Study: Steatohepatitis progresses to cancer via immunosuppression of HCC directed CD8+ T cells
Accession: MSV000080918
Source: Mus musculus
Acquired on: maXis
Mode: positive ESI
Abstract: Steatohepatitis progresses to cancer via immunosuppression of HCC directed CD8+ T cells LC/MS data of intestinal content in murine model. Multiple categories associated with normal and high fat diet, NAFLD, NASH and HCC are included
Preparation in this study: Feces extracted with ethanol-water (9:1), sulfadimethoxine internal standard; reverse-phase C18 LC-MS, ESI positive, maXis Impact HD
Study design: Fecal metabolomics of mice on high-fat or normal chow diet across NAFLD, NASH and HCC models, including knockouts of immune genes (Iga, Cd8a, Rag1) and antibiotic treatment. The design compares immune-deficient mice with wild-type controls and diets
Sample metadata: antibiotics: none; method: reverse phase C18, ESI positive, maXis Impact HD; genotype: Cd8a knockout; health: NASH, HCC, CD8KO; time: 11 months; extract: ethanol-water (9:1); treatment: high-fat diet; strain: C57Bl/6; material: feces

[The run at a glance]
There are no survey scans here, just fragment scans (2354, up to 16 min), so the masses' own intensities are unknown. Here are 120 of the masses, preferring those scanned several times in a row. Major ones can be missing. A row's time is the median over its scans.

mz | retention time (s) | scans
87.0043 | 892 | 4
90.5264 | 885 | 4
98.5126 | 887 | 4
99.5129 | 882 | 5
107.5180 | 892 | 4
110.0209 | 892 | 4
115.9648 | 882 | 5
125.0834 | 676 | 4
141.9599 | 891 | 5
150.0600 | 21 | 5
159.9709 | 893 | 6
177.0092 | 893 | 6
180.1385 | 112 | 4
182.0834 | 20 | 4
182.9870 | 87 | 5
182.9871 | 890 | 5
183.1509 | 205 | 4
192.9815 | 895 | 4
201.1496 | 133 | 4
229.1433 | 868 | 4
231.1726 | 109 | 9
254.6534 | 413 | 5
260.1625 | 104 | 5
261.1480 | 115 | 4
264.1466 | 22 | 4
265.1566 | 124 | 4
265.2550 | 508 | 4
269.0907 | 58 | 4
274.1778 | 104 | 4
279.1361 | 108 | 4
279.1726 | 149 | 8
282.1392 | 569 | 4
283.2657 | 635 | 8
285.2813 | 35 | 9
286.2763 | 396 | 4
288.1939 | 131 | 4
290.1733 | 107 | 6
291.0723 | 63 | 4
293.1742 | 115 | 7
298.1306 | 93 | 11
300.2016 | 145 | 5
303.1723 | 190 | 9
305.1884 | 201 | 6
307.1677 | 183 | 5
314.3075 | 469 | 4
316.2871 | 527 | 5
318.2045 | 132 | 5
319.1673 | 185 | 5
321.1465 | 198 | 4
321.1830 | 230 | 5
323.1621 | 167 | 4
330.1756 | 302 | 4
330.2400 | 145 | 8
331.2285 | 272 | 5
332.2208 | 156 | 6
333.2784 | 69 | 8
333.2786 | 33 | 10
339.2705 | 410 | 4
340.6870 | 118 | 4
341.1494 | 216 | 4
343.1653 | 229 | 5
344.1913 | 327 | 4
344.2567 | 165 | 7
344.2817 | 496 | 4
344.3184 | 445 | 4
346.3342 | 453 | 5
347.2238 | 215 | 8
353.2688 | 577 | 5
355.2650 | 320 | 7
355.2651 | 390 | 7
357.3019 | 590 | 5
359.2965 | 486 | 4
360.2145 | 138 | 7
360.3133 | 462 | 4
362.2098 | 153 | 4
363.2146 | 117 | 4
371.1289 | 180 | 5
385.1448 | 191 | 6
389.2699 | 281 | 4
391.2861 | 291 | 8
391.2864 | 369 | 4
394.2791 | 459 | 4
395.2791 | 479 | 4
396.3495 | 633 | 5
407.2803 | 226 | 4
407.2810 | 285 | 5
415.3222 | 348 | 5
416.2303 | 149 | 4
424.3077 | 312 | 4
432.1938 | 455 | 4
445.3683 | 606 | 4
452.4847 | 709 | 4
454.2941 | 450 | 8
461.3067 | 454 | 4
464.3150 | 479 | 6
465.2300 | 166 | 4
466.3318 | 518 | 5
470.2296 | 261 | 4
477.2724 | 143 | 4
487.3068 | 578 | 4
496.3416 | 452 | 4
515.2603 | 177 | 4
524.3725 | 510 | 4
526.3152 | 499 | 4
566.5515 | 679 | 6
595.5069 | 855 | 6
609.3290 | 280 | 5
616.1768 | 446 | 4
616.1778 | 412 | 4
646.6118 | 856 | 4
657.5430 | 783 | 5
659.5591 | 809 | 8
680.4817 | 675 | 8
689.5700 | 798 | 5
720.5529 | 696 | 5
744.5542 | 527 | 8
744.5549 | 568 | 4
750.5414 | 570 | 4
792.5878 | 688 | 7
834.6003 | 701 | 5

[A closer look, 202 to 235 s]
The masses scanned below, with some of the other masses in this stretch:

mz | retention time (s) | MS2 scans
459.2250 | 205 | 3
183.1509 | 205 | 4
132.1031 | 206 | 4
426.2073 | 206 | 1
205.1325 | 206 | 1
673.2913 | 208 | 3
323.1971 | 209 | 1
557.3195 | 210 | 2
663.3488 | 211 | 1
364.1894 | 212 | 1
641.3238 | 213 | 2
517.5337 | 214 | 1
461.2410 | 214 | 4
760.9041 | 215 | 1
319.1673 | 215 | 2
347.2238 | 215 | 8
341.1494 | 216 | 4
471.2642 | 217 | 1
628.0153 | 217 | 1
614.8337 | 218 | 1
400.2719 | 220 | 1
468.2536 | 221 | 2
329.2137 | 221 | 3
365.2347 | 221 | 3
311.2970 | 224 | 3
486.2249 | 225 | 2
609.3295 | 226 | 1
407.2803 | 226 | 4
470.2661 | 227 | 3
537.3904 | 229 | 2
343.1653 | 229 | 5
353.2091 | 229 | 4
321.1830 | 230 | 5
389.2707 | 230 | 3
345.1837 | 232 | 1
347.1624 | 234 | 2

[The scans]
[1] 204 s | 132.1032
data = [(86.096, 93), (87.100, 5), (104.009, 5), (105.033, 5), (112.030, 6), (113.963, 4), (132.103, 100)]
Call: Likely formula C6H13NO2 ([M+H]+, ion C6H14NO2+). Class: Carboxylic acids and derivatives. This scan alone may not settle the call.
Annotated peaks: 86.096 = C5H12N+ (CH2O2 lost); 132.103 = precursor
Structure candidates for C6H13NO2 [M+H]+, most likely first: Leucine, CC(C)CC(N)C(=O)O 19%; Isoleucine, CCC(C)C(N)C(=O)O 4%; none of these 77%

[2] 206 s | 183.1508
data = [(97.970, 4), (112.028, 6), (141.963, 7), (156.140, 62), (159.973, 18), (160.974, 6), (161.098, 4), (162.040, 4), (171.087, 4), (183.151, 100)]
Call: Likely formula C10H18N2O ([M+H]+, ion C10H19N2O+). This scan alone may not settle the call.
Annotated peaks: 156.140 = C9H18NO+ (HCN lost); 183.151 = precursor

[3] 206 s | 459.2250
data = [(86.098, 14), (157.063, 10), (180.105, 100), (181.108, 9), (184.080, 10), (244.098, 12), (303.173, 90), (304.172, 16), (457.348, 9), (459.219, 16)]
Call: Fragments with one fitting formula: 86.098 C5H12N+.

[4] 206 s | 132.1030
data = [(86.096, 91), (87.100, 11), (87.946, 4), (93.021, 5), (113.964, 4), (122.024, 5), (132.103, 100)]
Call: Tentatively Leucine, CC(C)CC(N)C(=O)O or a related isomer (C6H13NO2, [M+H]+). Class: Carboxylic acids and derivatives.
Annotated peaks: 86.096 = C5H12N+ (CH2O2 lost); 132.103 = precursor

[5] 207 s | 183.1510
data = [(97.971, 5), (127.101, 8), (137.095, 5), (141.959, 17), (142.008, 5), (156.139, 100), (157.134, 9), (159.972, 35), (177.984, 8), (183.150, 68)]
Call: Likely formula C10H18N2O ([M+H]+, ion C10H19N2O+). This scan alone may not settle the call.
Annotated peaks: 137.095 = C9H13O+ (CH6N2 lost); 156.139 = C9H18NO+ (HCN lost); 157.134 = C8H17N2O+ (C2H2 lost); 183.150 = precursor

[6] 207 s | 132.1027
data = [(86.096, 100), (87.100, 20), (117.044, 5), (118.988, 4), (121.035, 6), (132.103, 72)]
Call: Likely formula C6H13NO2 ([M+H]+, ion C6H14NO2+). Class: Carboxylic acids and derivatives.
Annotated peaks: 86.096 = C5H12N+ (CH2O2 lost); 132.103 = precursor
Structure candidates for C6H13NO2 [M+H]+, most likely first: Leucine, CC(C)CC(N)C(=O)O 36%; none of these 64%

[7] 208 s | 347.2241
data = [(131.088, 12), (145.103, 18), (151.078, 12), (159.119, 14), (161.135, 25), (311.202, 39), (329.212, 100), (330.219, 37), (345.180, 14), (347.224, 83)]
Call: The ion is C21H31O4+. This scan alone may not settle the call.
Annotated peaks: 311.202 = C21H27O2+ (2 H2O lost); 329.212 = C21H29O3+ (H2O lost); 347.224 = precursor

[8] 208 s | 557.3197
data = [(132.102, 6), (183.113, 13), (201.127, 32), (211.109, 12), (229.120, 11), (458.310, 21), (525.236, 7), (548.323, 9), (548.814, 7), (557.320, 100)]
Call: Not annotated.

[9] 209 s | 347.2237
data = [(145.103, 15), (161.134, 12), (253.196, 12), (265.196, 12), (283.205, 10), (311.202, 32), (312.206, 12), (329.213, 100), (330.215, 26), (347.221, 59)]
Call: The ion is C21H31O4+.
Annotated peaks: 145.103 = C11H13+; 161.134 = C12H17+ (C9H14O4 lost); 253.196 = C19H25+ (C2H6O4 lost); 265.196 = C20H25+; 283.205 = C20H27O+ (CH2O2 + H2O lost); 311.202 = C21H27O2+ (2 H2O lost); 329.213 = C21H29O3+ (H2O lost); 347.221 = precursor
Structure candidates, most likely first: CC12CCC(O)CC1=CCC1C2CCC2(C)C1CC1OC12C(=O)CO as [M+H]+ 23%; CC12CCC(O)CC1=CCC1C2CCC2(C)C3C4COC12OC3CO4 as [M+H]+ 10%; 3a,11b,21-Trihydroxy-20-oxo-5b-pregnan-18-al, CC12CCC(O)CC1CCC1C2C(O)CC2(C=O)C(C(=O)CO)CCC12 as [M+H-H2O]+ 4%; none of these 63%

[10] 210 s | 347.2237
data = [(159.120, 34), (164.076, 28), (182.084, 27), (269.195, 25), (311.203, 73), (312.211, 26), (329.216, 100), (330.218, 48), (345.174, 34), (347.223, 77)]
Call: Tentative composition C21H31O4+.

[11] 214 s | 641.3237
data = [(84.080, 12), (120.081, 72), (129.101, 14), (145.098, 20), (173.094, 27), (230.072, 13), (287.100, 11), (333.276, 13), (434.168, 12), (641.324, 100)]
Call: Fragments with one fitting formula: 84.080 C5H10N+. Often a marker: 84.080 (lysine or pipecolate immonium); isomers are possible.

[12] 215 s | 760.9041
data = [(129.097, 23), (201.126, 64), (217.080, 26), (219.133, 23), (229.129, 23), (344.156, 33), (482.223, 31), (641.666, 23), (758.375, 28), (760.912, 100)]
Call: Unknown.

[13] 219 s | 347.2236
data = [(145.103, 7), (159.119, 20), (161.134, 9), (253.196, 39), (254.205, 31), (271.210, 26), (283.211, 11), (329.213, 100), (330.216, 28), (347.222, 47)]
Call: The ion is C21H31O4+. Class: Steroids and steroid derivatives.
Annotated peaks: 145.103 = C11H13+; 161.134 = C12H17+ (C9H14O4 lost); 253.196 = C19H25+ (C2H6O4 lost); 329.213 = C21H29O3+ (H2O lost); 347.222 = precursor

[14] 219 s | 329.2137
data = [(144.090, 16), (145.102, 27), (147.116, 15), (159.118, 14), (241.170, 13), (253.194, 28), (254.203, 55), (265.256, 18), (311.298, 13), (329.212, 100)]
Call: Tentative composition C21H29O3+.

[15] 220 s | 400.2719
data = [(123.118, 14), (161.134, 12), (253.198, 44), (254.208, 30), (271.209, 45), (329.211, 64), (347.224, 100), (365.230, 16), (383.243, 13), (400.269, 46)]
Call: Precursor loses NH3 to 383.243. Fragments with one fitting formula: 123.118 C9H15+.

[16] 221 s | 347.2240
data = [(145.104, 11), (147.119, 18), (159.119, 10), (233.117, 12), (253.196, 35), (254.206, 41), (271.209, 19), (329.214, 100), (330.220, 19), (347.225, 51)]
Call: The ion is C21H31O4+. Class: Steroids and steroid derivatives.
Annotated peaks: 233.117 = C14H17O3+ (C7H14O lost); 253.196 = C19H25+ (C2H6O4 lost); 329.214 = C21H29O3+ (H2O lost); 347.225 = precursor

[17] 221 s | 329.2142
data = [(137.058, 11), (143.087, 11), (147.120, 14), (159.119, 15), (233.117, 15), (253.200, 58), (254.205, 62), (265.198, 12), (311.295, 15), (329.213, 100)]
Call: The ion is C21H29O3+. This scan alone may not settle the call.

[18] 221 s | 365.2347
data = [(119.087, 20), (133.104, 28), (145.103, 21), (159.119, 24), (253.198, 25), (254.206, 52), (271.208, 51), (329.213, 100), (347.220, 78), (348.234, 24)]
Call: Tentative composition C21H33O5+.
Annotated peaks: 119.087 = C9H11+; 145.103 = C11H13+; 271.208 = C19H27O+ (C2H6O4 lost); 329.213 = C21H29O3+ (2 H2O lost); 347.220 = C21H31O4+ (H2O lost)
Structure candidates for C21H32O5 [M+H]+, most likely first: Tetrahydrocortisone, CC12CCC(O)CC1CCC1C2C(=O)CC2(C)C1CCC2(O)C(=O)CO 10%; none of these 90%

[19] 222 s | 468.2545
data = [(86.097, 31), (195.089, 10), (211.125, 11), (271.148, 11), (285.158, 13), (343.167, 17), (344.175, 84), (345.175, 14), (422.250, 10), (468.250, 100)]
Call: Precursor loses CH2O2 to 422.250. Fragments with one fitting formula: 86.097 C5H12N+. Often a marker: 86.097 (leucine or isoleucine immonium); isomers are possible. Ranked ion formulas (unconfirmed): C23H38N3O5S+ 0.12.

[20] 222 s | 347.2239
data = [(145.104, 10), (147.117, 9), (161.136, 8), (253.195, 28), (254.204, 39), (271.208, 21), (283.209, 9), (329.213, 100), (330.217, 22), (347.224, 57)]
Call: The ion is C21H31O4+. Class: Steroids and steroid derivatives.
Annotated peaks: 147.117 = C11H15+; 253.195 = C19H25+ (C2H6O4 lost); 271.208 = C19H27O+ (C2H4O3 lost); 329.213 = C21H29O3+ (H2O lost); 347.224 = precursor

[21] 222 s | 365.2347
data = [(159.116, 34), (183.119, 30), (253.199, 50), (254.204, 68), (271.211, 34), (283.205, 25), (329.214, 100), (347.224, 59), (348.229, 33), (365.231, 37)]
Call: Precursor loses H2O to 347.224, 2 H2O to 329.214.

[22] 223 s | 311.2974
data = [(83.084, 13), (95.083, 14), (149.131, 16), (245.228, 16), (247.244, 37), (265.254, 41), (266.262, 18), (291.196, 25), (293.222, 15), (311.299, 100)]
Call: Precursor loses C2H6O to 265.254. Fragments with one fitting formula: 83.084 C6H11+.

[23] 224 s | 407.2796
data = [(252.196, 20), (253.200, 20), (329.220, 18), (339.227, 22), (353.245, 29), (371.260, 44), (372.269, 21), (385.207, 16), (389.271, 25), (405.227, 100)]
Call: Tentative composition C24H39O5+. Some main peaks are unassigned, so the spectrum may be mixed.

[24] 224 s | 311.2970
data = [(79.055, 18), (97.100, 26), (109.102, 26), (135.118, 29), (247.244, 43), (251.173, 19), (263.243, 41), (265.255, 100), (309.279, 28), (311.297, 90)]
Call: Precursor loses C2H6O to 265.255. Fragments with one fitting formula: 109.102 C8H13+, 97.100 C7H13+, 79.055 C6H7+.

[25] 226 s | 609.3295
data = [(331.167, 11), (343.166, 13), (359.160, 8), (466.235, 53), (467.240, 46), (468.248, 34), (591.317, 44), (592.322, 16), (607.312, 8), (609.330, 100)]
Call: Likely formula C33H44N4O7 ([M+H]+, ion C33H45N4O7+). Class: Tetrapyrroles and derivatives.
Annotated peaks: 467.240 = C28H35O6+ (C5H10N4O lost); 591.317 = C33H43N4O6+ (H2O lost); 609.330 = precursor

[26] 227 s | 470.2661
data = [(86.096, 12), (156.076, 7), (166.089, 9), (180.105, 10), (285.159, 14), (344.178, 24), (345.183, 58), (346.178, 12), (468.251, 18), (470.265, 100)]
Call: Fragments with one fitting formula: 86.096 C5H12N+. Often a marker: 86.096 (leucine or isoleucine immonium); isomers are possible. Ranked ion formulas (unconfirmed): C24H41NO6P+ 0.30.

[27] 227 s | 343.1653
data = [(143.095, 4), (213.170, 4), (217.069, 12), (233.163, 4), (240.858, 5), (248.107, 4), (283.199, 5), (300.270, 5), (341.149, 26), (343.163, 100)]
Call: Tentative composition C19H23N2O4+. This scan alone may not settle the call.

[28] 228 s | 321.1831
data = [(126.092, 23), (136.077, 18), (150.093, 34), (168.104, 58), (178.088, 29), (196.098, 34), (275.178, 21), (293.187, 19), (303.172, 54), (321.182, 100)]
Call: Likely formula C17H24N2O4 ([M+H]+, ion C17H25N2O4+).
Annotated peaks: 126.092 = C7H12NO+ (C10H13NO3 lost); 136.077 = C8H10NO+ (C9H15NO3 lost); 150.093 = C9H12NO+ (C8H13NO3 lost); 196.098 = C10H14NO3+ (C7H11NO lost); 275.178 = C16H23N2O2+ (CH2O2 lost); 293.187 = C16H25N2O3+ (CO lost); 303.172 = C17H23N2O3+ (H2O lost); 321.182 = precursor

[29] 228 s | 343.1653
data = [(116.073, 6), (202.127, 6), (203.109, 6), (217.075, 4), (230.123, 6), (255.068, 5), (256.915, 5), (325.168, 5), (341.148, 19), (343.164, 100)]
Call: Comes out with scan 28, and the two masses fit one molecule, C17H24N2O4, as [M+H]+ there and [M+Na]+ here. From this scan alone: Tentative composition C19H23N2O4+. This scan alone may not settle the call.

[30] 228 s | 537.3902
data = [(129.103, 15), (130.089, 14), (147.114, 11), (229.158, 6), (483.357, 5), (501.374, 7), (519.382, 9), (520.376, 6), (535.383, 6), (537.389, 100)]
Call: The ion is C30H53N2O6+. Class: Steroids and steroid derivatives.
Annotated peaks: 129.103 = C6H13N2O+; 147.114 = C6H15N2O2+; 229.158 = C16H21O+; 483.357 = C30H47N2O3+ (3 H2O lost); 501.374 = C30H49N2O4+ (2 H2O lost); 519.382 = C30H51N2O5+ (H2O lost); 537.389 = precursor
Structure candidates for C30H52N2O6 [M+H]+, most likely first: CC(CCC(=O)NCCCCC(N)C(=O)O)C1CCC2C3C(O)C(O)C4CC(O)CCC4(C)C3CCC12C (in silico) 8%; Lys-CA, CC(CCC(=O)NC(CCCCN)C(=O)O)C1CCC2C3C(O)CC4CC(O)CCC4(C)C3CC(O)C12C 4%; none of these 88%

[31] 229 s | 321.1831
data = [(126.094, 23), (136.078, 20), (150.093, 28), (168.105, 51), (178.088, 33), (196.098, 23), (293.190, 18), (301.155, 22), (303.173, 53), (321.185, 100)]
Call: The ion is C17H25N2O4+. This scan alone may not settle the call.

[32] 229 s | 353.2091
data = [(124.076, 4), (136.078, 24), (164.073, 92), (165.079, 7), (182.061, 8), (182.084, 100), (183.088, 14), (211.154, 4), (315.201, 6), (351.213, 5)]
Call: Tentative composition C18H29N2O5+. Some main peaks are unassigned, so the spectrum may be mixed.

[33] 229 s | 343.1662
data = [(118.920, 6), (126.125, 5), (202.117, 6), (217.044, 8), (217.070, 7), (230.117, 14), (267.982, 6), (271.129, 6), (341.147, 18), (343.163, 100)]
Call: Appears at about the same time as scan 28, and the two masses fit one molecule, C17H24N2O4, as [M+H]+ there and [M+Na]+ here. From this scan alone: Tentative composition C19H23N2O4+. This scan alone may not settle the call.

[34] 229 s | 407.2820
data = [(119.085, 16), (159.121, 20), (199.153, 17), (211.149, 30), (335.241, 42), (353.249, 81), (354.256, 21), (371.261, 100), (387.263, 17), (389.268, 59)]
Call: The ion is C24H39O5+. Class: Steroids and steroid derivatives.
Annotated peaks: 119.085 = C9H11+; 211.149 = C16H19+; 353.249 = C24H33O2+ (3 H2O lost); 371.261 = C24H35O3+ (2 H2O lost); 389.268 = C24H37O4+ (H2O lost)

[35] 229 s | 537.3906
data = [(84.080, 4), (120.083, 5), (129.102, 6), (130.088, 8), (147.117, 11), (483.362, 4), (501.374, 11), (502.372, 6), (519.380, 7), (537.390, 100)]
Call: Tentative composition C30H53N2O6+.

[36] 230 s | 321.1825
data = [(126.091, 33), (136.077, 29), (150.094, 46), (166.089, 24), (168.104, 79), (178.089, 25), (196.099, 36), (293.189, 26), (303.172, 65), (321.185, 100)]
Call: Precursor loses H2O to 303.172, CO to 293.189.

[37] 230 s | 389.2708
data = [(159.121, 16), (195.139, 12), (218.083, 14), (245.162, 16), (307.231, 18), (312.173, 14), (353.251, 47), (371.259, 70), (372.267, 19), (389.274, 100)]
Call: Precursor loses H2O to 371.259, 2 H2O to 353.251.

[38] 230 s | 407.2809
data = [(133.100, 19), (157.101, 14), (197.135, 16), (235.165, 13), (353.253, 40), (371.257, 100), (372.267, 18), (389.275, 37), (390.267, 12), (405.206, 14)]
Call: Tentative composition C24H39O5+.

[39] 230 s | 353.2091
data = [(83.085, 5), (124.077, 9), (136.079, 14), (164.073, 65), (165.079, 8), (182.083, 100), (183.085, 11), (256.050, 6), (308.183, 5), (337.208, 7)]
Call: Fragments with one fitting formula: 124.077 C7H10NO+, 83.085 C6H11+.

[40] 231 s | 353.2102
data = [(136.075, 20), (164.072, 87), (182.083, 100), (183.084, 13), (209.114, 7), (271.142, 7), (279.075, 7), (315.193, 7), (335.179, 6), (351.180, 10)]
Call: Tentative composition C18H29N2O5+.
Annotated peaks: 136.075 = C8H10NO+; 164.072 = C9H10NO2+ (C9H19NO3 lost); 209.114 = C7H17N2O5+ (C11H12 lost); 271.142 = C16H19N2O2+; 315.193 = C15H27N2O5+ (C3H2 lost)

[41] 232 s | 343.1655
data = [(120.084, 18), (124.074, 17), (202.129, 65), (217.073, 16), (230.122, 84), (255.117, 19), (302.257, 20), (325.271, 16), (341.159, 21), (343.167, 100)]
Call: Comes out with scan 28, and together they fit one molecule, C17H24N2O4, as [M+H]+ there and [M+Na]+ here. Without that clue: Tentative composition C19H23N2O4+. This scan alone may not settle the call. Some main peaks are unassigned, so the spectrum may be mixed.

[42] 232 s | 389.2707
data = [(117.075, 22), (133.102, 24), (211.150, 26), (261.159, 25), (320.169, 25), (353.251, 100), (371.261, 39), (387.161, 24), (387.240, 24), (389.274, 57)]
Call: Precursor loses H2O to 371.261, 2 H2O to 353.251.

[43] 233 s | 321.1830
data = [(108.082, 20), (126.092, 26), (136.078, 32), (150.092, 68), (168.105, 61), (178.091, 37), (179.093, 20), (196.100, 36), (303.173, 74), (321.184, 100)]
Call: Likely formula C17H24N2O4 ([M+H]+, ion C17H25N2O4+).

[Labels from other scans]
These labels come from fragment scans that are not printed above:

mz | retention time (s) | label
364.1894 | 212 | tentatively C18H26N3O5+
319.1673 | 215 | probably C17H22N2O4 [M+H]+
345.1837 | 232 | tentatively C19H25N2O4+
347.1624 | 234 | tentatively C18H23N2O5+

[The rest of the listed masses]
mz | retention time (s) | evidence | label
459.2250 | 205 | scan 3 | no label
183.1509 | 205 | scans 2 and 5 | probably C10H18N2O [M+H]+
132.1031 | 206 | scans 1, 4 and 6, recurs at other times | tentatively Leucine or an isomer, C6H13NO2 [M+H]+ (perhaps background, or a peak's tail)
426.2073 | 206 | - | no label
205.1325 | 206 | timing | probably [M+Na]+ of the molecule that gives 183.1509 (C10H18N2O)
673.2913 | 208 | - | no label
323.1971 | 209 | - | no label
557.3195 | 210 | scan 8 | no label
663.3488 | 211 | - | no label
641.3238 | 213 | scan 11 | no label
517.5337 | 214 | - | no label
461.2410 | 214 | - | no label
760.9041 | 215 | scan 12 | no label
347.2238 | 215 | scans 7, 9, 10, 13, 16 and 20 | probably C21H31O4+
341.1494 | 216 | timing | probably [M+Na]+ of the molecule that gives 319.1673 (C17H22N2O4)
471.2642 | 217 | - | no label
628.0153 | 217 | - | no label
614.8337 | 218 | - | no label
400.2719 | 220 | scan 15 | no label
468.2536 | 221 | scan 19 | no label
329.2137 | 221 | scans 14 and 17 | tentatively C21H29O3+
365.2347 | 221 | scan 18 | tentatively C21H33O5+
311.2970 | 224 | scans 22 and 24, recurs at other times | no label (perhaps background, or a peak's tail)
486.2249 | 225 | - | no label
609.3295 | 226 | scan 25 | probably C33H44N4O7 [M+H]+
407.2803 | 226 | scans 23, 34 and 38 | tentatively C24H39O5+ (the spectrum may be mixed)
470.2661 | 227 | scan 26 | no label
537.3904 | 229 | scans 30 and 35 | C30H53N2O6+
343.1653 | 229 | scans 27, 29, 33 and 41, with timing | tentatively C19H23N2O4+, though it may just be [M+Na]+ of the molecule that gives 321.1830 (C17H24N2O4)
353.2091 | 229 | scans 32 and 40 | tentatively C18H29N2O5+ (the spectrum may be mixed)
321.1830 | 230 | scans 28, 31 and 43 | probably C17H24N2O4 [M+H]+
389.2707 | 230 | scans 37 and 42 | no label

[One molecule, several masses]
- At 205 s, 2 masses probably come from one molecule, C10H18N2O: 183.1509 [M+H]+ and 205.1325 [M+Na]+.
- At 215 s, 2 masses probably come from one molecule, C17H22N2O4: 319.1673 [M+H]+ and 341.1494 [M+Na]+.